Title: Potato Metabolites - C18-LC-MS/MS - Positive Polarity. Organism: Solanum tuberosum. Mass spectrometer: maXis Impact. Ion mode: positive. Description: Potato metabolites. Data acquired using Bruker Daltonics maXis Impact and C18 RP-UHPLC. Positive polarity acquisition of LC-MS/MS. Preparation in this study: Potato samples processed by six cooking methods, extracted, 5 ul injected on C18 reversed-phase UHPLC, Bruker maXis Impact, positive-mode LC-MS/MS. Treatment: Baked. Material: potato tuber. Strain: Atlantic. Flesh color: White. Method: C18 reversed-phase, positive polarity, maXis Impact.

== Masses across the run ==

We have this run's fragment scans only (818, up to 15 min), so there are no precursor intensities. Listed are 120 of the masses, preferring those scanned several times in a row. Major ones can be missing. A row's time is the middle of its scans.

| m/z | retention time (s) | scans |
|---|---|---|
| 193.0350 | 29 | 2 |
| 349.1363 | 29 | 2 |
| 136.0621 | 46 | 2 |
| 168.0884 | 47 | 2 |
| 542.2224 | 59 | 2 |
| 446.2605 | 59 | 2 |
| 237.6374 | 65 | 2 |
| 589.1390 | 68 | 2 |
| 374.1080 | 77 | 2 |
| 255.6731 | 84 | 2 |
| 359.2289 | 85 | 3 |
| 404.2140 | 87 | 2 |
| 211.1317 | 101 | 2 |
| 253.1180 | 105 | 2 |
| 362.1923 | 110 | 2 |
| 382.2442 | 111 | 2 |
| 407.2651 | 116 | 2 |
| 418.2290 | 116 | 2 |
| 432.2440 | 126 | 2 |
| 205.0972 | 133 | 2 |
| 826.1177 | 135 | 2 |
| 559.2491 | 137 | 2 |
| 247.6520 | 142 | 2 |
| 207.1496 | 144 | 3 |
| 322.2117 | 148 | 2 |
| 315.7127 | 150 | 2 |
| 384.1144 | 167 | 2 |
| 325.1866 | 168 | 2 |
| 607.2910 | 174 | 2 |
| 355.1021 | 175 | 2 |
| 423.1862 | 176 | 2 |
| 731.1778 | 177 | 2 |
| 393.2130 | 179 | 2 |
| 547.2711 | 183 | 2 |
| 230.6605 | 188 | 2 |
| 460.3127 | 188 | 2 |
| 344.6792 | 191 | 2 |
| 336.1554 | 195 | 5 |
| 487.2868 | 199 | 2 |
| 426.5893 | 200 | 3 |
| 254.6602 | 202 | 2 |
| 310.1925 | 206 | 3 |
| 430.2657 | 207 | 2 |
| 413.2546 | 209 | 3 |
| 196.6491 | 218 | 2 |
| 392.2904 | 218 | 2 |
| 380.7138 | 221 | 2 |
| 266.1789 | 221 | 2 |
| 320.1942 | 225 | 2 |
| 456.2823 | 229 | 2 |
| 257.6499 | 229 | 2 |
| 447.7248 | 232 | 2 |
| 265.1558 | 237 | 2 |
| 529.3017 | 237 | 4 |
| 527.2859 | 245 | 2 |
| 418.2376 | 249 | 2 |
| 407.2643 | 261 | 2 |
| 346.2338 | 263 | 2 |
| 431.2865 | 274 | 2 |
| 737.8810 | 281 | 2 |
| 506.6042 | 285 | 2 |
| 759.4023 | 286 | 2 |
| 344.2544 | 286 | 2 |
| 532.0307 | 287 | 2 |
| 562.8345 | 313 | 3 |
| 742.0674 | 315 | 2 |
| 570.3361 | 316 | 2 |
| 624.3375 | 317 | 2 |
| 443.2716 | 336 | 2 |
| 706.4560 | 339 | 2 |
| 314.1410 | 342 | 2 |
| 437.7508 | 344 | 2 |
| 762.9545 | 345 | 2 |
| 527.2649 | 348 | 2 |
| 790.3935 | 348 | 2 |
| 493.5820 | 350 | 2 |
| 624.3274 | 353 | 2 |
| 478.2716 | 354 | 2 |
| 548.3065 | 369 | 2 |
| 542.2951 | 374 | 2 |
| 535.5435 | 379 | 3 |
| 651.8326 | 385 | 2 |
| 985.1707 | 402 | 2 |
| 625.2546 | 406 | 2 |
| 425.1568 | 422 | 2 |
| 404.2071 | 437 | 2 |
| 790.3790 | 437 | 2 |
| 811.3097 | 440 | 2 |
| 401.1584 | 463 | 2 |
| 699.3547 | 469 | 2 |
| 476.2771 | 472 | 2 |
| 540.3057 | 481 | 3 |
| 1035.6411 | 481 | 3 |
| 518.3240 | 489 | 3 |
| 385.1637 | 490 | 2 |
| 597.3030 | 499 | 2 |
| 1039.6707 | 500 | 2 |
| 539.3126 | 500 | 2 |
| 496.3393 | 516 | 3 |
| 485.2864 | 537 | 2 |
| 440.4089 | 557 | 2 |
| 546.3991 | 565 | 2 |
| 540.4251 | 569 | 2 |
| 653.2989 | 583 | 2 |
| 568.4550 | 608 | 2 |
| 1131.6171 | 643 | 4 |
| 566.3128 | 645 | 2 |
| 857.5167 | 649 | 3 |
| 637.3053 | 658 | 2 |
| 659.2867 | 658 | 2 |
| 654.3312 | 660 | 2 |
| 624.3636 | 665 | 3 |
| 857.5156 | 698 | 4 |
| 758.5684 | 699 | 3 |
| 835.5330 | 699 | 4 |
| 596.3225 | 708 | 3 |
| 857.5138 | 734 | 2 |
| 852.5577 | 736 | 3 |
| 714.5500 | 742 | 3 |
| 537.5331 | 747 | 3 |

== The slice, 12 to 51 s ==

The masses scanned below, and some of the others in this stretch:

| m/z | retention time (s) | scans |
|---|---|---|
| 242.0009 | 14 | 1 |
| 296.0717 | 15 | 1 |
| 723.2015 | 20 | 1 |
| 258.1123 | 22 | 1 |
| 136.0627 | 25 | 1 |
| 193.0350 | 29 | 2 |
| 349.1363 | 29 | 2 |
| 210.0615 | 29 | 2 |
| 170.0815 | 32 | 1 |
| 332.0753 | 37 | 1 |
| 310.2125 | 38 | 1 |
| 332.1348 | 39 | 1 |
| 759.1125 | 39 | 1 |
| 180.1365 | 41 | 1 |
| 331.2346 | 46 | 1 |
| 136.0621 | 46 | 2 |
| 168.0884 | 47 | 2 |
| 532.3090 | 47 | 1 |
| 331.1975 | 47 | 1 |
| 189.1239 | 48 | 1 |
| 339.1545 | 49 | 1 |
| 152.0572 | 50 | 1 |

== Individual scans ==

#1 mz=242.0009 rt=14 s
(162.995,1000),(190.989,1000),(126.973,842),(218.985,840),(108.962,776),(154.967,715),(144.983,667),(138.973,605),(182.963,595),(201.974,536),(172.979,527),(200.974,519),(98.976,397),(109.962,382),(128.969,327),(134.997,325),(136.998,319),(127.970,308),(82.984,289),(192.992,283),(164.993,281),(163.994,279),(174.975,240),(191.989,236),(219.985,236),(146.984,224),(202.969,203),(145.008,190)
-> Reads as inorganic or metal-containing ion. Confidence 0.80.

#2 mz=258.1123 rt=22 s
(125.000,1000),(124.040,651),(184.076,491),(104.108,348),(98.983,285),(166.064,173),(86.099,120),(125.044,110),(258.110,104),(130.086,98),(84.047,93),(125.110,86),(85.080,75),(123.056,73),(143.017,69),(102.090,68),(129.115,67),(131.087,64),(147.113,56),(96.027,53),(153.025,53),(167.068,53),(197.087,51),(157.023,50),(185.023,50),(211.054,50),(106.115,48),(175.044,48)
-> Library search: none. Formula: undetermined. Low-mass fragments fit 124.040 C6H6NO2+, 104.108 C5H14NO+. Commonly read as 104.108 (choline), though other structures fit.

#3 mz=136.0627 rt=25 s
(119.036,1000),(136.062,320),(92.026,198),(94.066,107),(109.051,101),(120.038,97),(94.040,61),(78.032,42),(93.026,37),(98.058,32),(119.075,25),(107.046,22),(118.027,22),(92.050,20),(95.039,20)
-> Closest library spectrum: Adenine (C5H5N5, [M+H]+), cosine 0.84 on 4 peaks; too weak to name it. Formula: undetermined. Mass differences fit NH3 to 119.036, HCN to 109.051. Low-mass fragments fit 94.066 C6H8N+.

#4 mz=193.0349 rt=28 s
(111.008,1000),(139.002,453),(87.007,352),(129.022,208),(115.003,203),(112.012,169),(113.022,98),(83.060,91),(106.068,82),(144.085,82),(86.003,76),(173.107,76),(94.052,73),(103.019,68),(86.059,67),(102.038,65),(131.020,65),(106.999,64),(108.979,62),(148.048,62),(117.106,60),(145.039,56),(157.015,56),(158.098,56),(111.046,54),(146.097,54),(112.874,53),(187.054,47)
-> Tentative composition C6H9O7+. Another ion of the same compound would help confirm this. Confidence 0.82.
Annotated peaks: m/z 87.007 C3H3O3+; m/z 111.008 C5H3O3+; m/z 115.003 C4H3O4+

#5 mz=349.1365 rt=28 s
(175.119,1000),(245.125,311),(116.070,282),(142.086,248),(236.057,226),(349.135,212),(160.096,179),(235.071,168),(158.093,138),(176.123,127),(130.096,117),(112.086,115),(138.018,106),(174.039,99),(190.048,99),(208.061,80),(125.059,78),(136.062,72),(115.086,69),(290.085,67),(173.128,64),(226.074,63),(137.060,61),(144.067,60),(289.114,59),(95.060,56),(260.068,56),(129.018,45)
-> C12H21N4O8+; most likely C12H20N4O8 as [M+H]+. No structure assigned. Confidence 0.89. Likely class: Carboxylic acids and derivatives.
Annotated peaks: m/z 95.060 C5H7N2+; m/z 112.086 C5H10N3+; m/z 115.086 C5H11N2O+; m/z 116.070 C5H10NO2+; m/z 129.018 C5H5O4+; m/z 130.096 C5H12N3O+; m/z 137.060 C8H9O2+; m/z 138.018 C6H4NO3+; m/z 142.086 C7H12NO2+; m/z 158.093 C6H12N3O2+; m/z 160.096 C7H14NO3+; m/z 173.128 C8H17N2O2+; m/z 174.039 C6H8NO5+; m/z 175.119 C6H15N4O2+; m/z 208.061 C10H10NO4+; m/z 235.071 C11H11N2O4+; m/z 236.057 C11H10NO5+; m/z 245.125 C9H17N4O4+; m/z 260.068 C12H10N3O4+; m/z 289.114 C10H17N4O6+; m/z 349.135 C12H21N4O8+ (precursor)
Structure candidates for C12H20N4O8 [M+H]+, most likely first: N=C(N)NCCCC(NC(=O)C(O)(CC(=O)O)CC(=O)O)C(=O)O 26%; N2-(2-Carboxymethyl-2-hydroxysuccinoyl)arginine, COC(=O)C(O)(CC(=O)O)C(=O)NC(CCCNC(=N)N)C(=O)O 6%; not listed 68%

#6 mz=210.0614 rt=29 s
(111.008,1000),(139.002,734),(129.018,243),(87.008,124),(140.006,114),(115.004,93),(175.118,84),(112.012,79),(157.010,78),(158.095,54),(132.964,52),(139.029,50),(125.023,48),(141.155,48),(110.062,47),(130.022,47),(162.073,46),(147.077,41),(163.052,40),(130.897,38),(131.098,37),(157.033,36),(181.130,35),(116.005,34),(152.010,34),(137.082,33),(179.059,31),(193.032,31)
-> C6H12NO7+; most likely C6H8O7 as [M+NH4]+. No structure assigned. A better scan would help confirm this. Confidence 0.89.
Annotated peaks: m/z 87.008 C3H3O3+; m/z 111.008 C5H3O3+; m/z 115.004 C4H3O4+; m/z 129.018 C5H5O4+
Structure candidates for C6H8O7 [M+NH4]+, most likely first: Citric acid, O=C(O)CC(O)(CC(=O)O)C(=O)O 39%; not listed 61%

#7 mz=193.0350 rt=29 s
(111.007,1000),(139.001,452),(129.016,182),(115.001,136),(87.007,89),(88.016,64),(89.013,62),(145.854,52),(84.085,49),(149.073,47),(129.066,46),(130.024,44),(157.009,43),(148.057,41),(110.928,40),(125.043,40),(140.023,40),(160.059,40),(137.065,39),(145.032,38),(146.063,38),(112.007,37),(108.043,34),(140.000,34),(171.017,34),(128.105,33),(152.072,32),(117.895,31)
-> Appears at about the same time as scan 6, and the two masses fit one molecule, C6H8O7, as [M+NH4]+ there and [M+H]+ here. That would make the ion C6H9O7+.
Annotated peaks: m/z 87.007 C3H3O3+; m/z 111.007 C5H3O3+; m/z 115.001 C4H3O4+

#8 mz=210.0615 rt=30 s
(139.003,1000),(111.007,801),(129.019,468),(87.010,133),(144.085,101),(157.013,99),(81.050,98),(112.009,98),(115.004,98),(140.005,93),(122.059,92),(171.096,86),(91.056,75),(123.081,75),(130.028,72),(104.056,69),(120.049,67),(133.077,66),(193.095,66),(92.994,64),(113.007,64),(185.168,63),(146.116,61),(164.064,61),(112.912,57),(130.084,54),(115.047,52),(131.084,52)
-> C6H12NO7+; most likely C6H8O7 as [M+NH4]+. No structure assigned. A better scan would help confirm this. Confidence 0.87.
Annotated peaks: m/z 111.007 C5H3O3+; m/z 129.019 C5H5O4+; m/z 157.013 C6H5O5+
Structure candidates for C6H8O7 [M+NH4]+, most likely first: Citric acid, O=C(O)CC(O)(CC(=O)O)C(=O)O 35%; not listed 65%

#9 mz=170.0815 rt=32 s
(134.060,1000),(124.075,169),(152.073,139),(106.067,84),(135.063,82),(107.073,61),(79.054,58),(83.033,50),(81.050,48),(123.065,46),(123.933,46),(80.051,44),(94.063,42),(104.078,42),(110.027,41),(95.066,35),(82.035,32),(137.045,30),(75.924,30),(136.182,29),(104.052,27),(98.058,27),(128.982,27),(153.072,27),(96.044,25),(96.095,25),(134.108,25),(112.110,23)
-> Tentative composition C8H12NO3+. The call may need more than this one scan. Confidence 0.57.
Annotated peaks: m/z 79.054 C6H7+; m/z 80.051 C5H6N+; m/z 124.075 C7H10NO+; m/z 134.060 C8H8NO+

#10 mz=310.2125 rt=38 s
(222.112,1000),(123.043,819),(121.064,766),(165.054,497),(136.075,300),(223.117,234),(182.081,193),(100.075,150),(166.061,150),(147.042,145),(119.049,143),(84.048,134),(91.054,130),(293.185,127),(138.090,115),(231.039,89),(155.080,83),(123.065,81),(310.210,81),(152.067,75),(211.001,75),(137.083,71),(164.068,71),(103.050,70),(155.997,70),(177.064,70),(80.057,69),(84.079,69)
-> Tentative composition C16H28N3O3+. Confidence 0.66.
Annotated peaks: m/z 91.054 C7H7+; m/z 100.075 C5H10NO+; m/z 103.050 C3H7N2O2+; m/z 119.049 C8H7O+; m/z 121.064 C8H9O+; m/z 136.075 C8H10NO+; m/z 147.042 C7H5N3O+•; m/z 165.054 C9H9O3+; m/z 166.061 C7H8N3O2+; m/z 182.081 C9H12NO3+; m/z 222.112 C12H16NO3+; m/z 293.185 C16H25N2O3+; m/z 310.210 C16H28N3O3+ (precursor)
Structure candidates for C16H27N3O3 [M+H]+, most likely first: NCCCNCCCCNC(=O)CCc1ccc(O)c(O)c1 38%; NCCCCNCCCNC(=O)CCc1ccc(O)c(O)c1 13%; not listed 49%

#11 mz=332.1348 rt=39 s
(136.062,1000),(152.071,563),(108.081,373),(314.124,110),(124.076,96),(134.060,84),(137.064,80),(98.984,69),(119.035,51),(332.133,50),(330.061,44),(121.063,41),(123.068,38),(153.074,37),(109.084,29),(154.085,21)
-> The ion is C14H22NO8+. Confidence 0.96.
Annotated peaks: m/z 108.081 C7H10N+; m/z 119.035 C4H7O4+; m/z 124.076 C7H10NO+; m/z 134.060 C8H8NO+; m/z 152.071 C8H10NO2+; m/z 314.124 C14H20NO7+; m/z 332.133 C14H22NO8+ (precursor)

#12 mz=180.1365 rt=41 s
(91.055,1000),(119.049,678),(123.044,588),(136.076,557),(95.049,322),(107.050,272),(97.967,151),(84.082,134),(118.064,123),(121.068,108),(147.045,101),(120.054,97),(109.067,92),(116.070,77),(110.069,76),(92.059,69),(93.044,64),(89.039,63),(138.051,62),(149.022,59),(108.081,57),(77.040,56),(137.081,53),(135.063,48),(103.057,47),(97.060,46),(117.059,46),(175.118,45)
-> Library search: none. Formula: undetermined. Low-mass fragments fit 108.081 C7H10N+.

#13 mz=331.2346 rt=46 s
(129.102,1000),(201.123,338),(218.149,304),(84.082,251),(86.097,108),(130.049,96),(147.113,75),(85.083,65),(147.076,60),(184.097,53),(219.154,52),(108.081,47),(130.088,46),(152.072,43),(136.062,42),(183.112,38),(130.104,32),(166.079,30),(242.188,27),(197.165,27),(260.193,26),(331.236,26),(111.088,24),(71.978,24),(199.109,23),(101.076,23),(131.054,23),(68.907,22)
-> Tentatively Lys-Leu-Ala, CC(C)CC(NC(=O)C(N)CCCCN)C(=O)NC(C)C(=O)O or a related isomer (C15H30N4O4, [M+H]+). Confidence 0.51.
Annotated peaks: m/z 84.082 C5H10N+; m/z 86.097 C5H12N+; m/z 108.081 C7H10N+; m/z 130.049 C5H8NO3+; m/z 147.076 C5H11N2O3+; m/z 147.113 C6H15N2O2+; m/z 184.097 C9H14NO3+; m/z 201.123 C9H17N2O3+; m/z 218.149 C9H20N3O3+; m/z 331.236 C15H31N4O4+ (precursor)

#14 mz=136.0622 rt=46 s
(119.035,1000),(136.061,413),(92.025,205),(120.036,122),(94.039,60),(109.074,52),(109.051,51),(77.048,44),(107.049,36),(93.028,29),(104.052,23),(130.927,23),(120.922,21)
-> The ion is C5H6N5+. Confidence 1.00. Likely class: Imidazopyrimidines.
Annotated peaks: m/z 92.025 C4H2N3+; m/z 94.039 C4H4N3+; m/z 109.051 C4H5N4+; m/z 119.035 C5H3N4+; m/z 136.061 C5H6N5+ (precursor)

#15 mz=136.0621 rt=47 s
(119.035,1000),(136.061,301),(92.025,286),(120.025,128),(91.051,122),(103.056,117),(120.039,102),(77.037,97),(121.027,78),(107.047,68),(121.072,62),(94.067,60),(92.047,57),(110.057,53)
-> The ion is C5H6N5+. Confidence 0.98. Likely class: Imidazopyrimidines. A better scan would help confirm this.
Annotated peaks: m/z 92.025 C4H2N3+; m/z 119.035 C5H3N4+; m/z 136.061 C5H6N5+ (precursor)

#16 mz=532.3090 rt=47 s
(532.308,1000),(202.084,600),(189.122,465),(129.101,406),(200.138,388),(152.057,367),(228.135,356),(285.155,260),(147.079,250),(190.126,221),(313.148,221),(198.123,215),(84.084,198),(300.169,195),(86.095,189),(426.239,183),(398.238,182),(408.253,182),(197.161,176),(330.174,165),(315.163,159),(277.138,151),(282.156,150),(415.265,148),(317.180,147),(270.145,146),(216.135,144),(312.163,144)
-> C22H42N7O8+; most likely C22H41N7O8 as [M+H]+. No structure assigned. Confidence 0.93. Likely class: Carboxylic acids and derivatives.
Annotated peaks: m/z 147.079 C8H9N3+•; m/z 152.057 C5H6N5O+; m/z 189.122 C8H17N2O3+; m/z 198.123 C9H16N3O2+; m/z 202.084 C8H8N7+; m/z 216.135 C9H18N3O3+; m/z 228.135 C10H18N3O3+; m/z 313.148 C8H21N6O7+; m/z 315.163 C8H23N6O7+; m/z 408.253 C15H34N7O6+; m/z 415.265 C18H35N6O5+; m/z 532.308 C22H42N7O8+ (precursor)

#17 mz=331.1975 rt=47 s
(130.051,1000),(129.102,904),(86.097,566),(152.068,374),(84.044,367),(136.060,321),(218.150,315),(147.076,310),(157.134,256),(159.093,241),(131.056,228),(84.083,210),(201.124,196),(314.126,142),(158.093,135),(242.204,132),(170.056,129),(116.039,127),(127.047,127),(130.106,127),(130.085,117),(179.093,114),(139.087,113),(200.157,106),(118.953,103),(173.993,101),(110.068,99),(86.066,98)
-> Tentative composition C14H27N4O5+. Confidence 0.74.
Annotated peaks: m/z 84.044 C4H6NO+; m/z 86.097 C5H12N+; m/z 130.051 C5H8NO3+; m/z 130.085 C6H12NO2+; m/z 136.060 C4H10NO4+; m/z 139.087 C7H11N2O+; m/z 147.076 C5H11N2O3+; m/z 157.134 C8H17N2O+; m/z 158.093 C6H12N3O2+; m/z 170.056 C6H8N3O3+; m/z 179.093 C8H11N4O+; m/z 201.124 C9H17N2O3+; m/z 218.150 C9H20N3O3+
Structure candidates for C14H26N4O5 [M+H]+, most likely first: Leu-Ala-Gln, CC(C)CC(N)C(=O)NC(C)C(=O)NC(CCC(N)=O)C(=O)O 15%; Ala-Ile-Gln, CCC(C)C(NC(=O)C(C)N)C(=O)NC(CCC(N)=O)C(=O)O 5%; Ala-Leu-Gln, CC(C)CC(NC(=O)C(C)N)C(=O)NC(CCC(N)=O)C(=O)O 5%; Ile-Ala-Gln, CCC(C)C(N)C(=O)NC(C)C(=O)NC(CCC(N)=O)C(=O)O 5%; not listed 70%

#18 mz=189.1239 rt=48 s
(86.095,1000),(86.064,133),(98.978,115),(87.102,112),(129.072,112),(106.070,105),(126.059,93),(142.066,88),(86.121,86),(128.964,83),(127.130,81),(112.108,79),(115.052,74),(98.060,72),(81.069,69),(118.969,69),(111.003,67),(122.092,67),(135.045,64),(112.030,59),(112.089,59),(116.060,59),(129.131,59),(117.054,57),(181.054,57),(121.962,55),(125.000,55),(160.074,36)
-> C8H17N2O3+; most likely C8H16N2O3 as [M+H]+. No structure assigned. Confidence 0.86. Likely class: Carboxylic acids and derivatives.
Annotated peaks: m/z 81.069 C6H9+; m/z 86.095 C5H12N+; m/z 98.060 C5H8NO+; m/z 117.054 C5H9O3+

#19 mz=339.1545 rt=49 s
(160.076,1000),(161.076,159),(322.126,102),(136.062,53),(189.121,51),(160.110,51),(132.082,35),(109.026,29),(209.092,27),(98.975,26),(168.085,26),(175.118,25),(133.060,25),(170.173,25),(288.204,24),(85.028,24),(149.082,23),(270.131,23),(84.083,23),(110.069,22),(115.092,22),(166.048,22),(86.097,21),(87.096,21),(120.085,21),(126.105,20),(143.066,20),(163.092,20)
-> Tentative composition C16H23N2O6+. Confidence 0.62.
Annotated peaks: m/z 160.076 C10H10NO+; m/z 322.126 C16H20NO6+

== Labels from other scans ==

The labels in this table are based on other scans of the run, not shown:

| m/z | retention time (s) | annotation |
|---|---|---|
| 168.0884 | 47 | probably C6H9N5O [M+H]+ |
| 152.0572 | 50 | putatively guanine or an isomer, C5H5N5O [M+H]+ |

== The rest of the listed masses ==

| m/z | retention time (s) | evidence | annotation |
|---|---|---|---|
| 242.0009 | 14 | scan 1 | probably an inorganic or metal-containing ion |
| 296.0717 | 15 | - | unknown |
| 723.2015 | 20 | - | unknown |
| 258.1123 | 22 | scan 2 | unknown |
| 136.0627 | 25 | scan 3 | unknown |
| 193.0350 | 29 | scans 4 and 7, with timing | probably [M+H]+ of the molecule that gives 210.0615 (C6H8O7) |
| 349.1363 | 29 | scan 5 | probably C12H20N4O8 [M+H]+ |
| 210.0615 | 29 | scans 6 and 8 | probably C6H8O7 [M+NH4]+ |
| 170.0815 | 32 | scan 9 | tentatively C8H12NO3+ |
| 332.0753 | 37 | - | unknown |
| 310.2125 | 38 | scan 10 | tentatively C16H28N3O3+ |
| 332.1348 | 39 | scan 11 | C14H22NO8+ |
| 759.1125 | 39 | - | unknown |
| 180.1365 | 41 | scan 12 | unknown |
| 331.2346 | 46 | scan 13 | tentatively Lys-Leu-Ala or an isomer, C15H30N4O4 [M+H]+ |
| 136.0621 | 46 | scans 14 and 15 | C5H6N5+ |
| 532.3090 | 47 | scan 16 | probably C22H41N7O8 [M+H]+ |
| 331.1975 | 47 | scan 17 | tentatively C14H27N4O5+ |
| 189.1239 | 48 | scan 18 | probably C8H16N2O3 [M+H]+ |
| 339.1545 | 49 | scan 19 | tentatively C16H23N2O6+ |

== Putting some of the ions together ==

- At 29 s, 2 masses probably come from one molecule, C6H8O7: 210.0615 [M+NH4]+ and 193.0350 [M+H]+.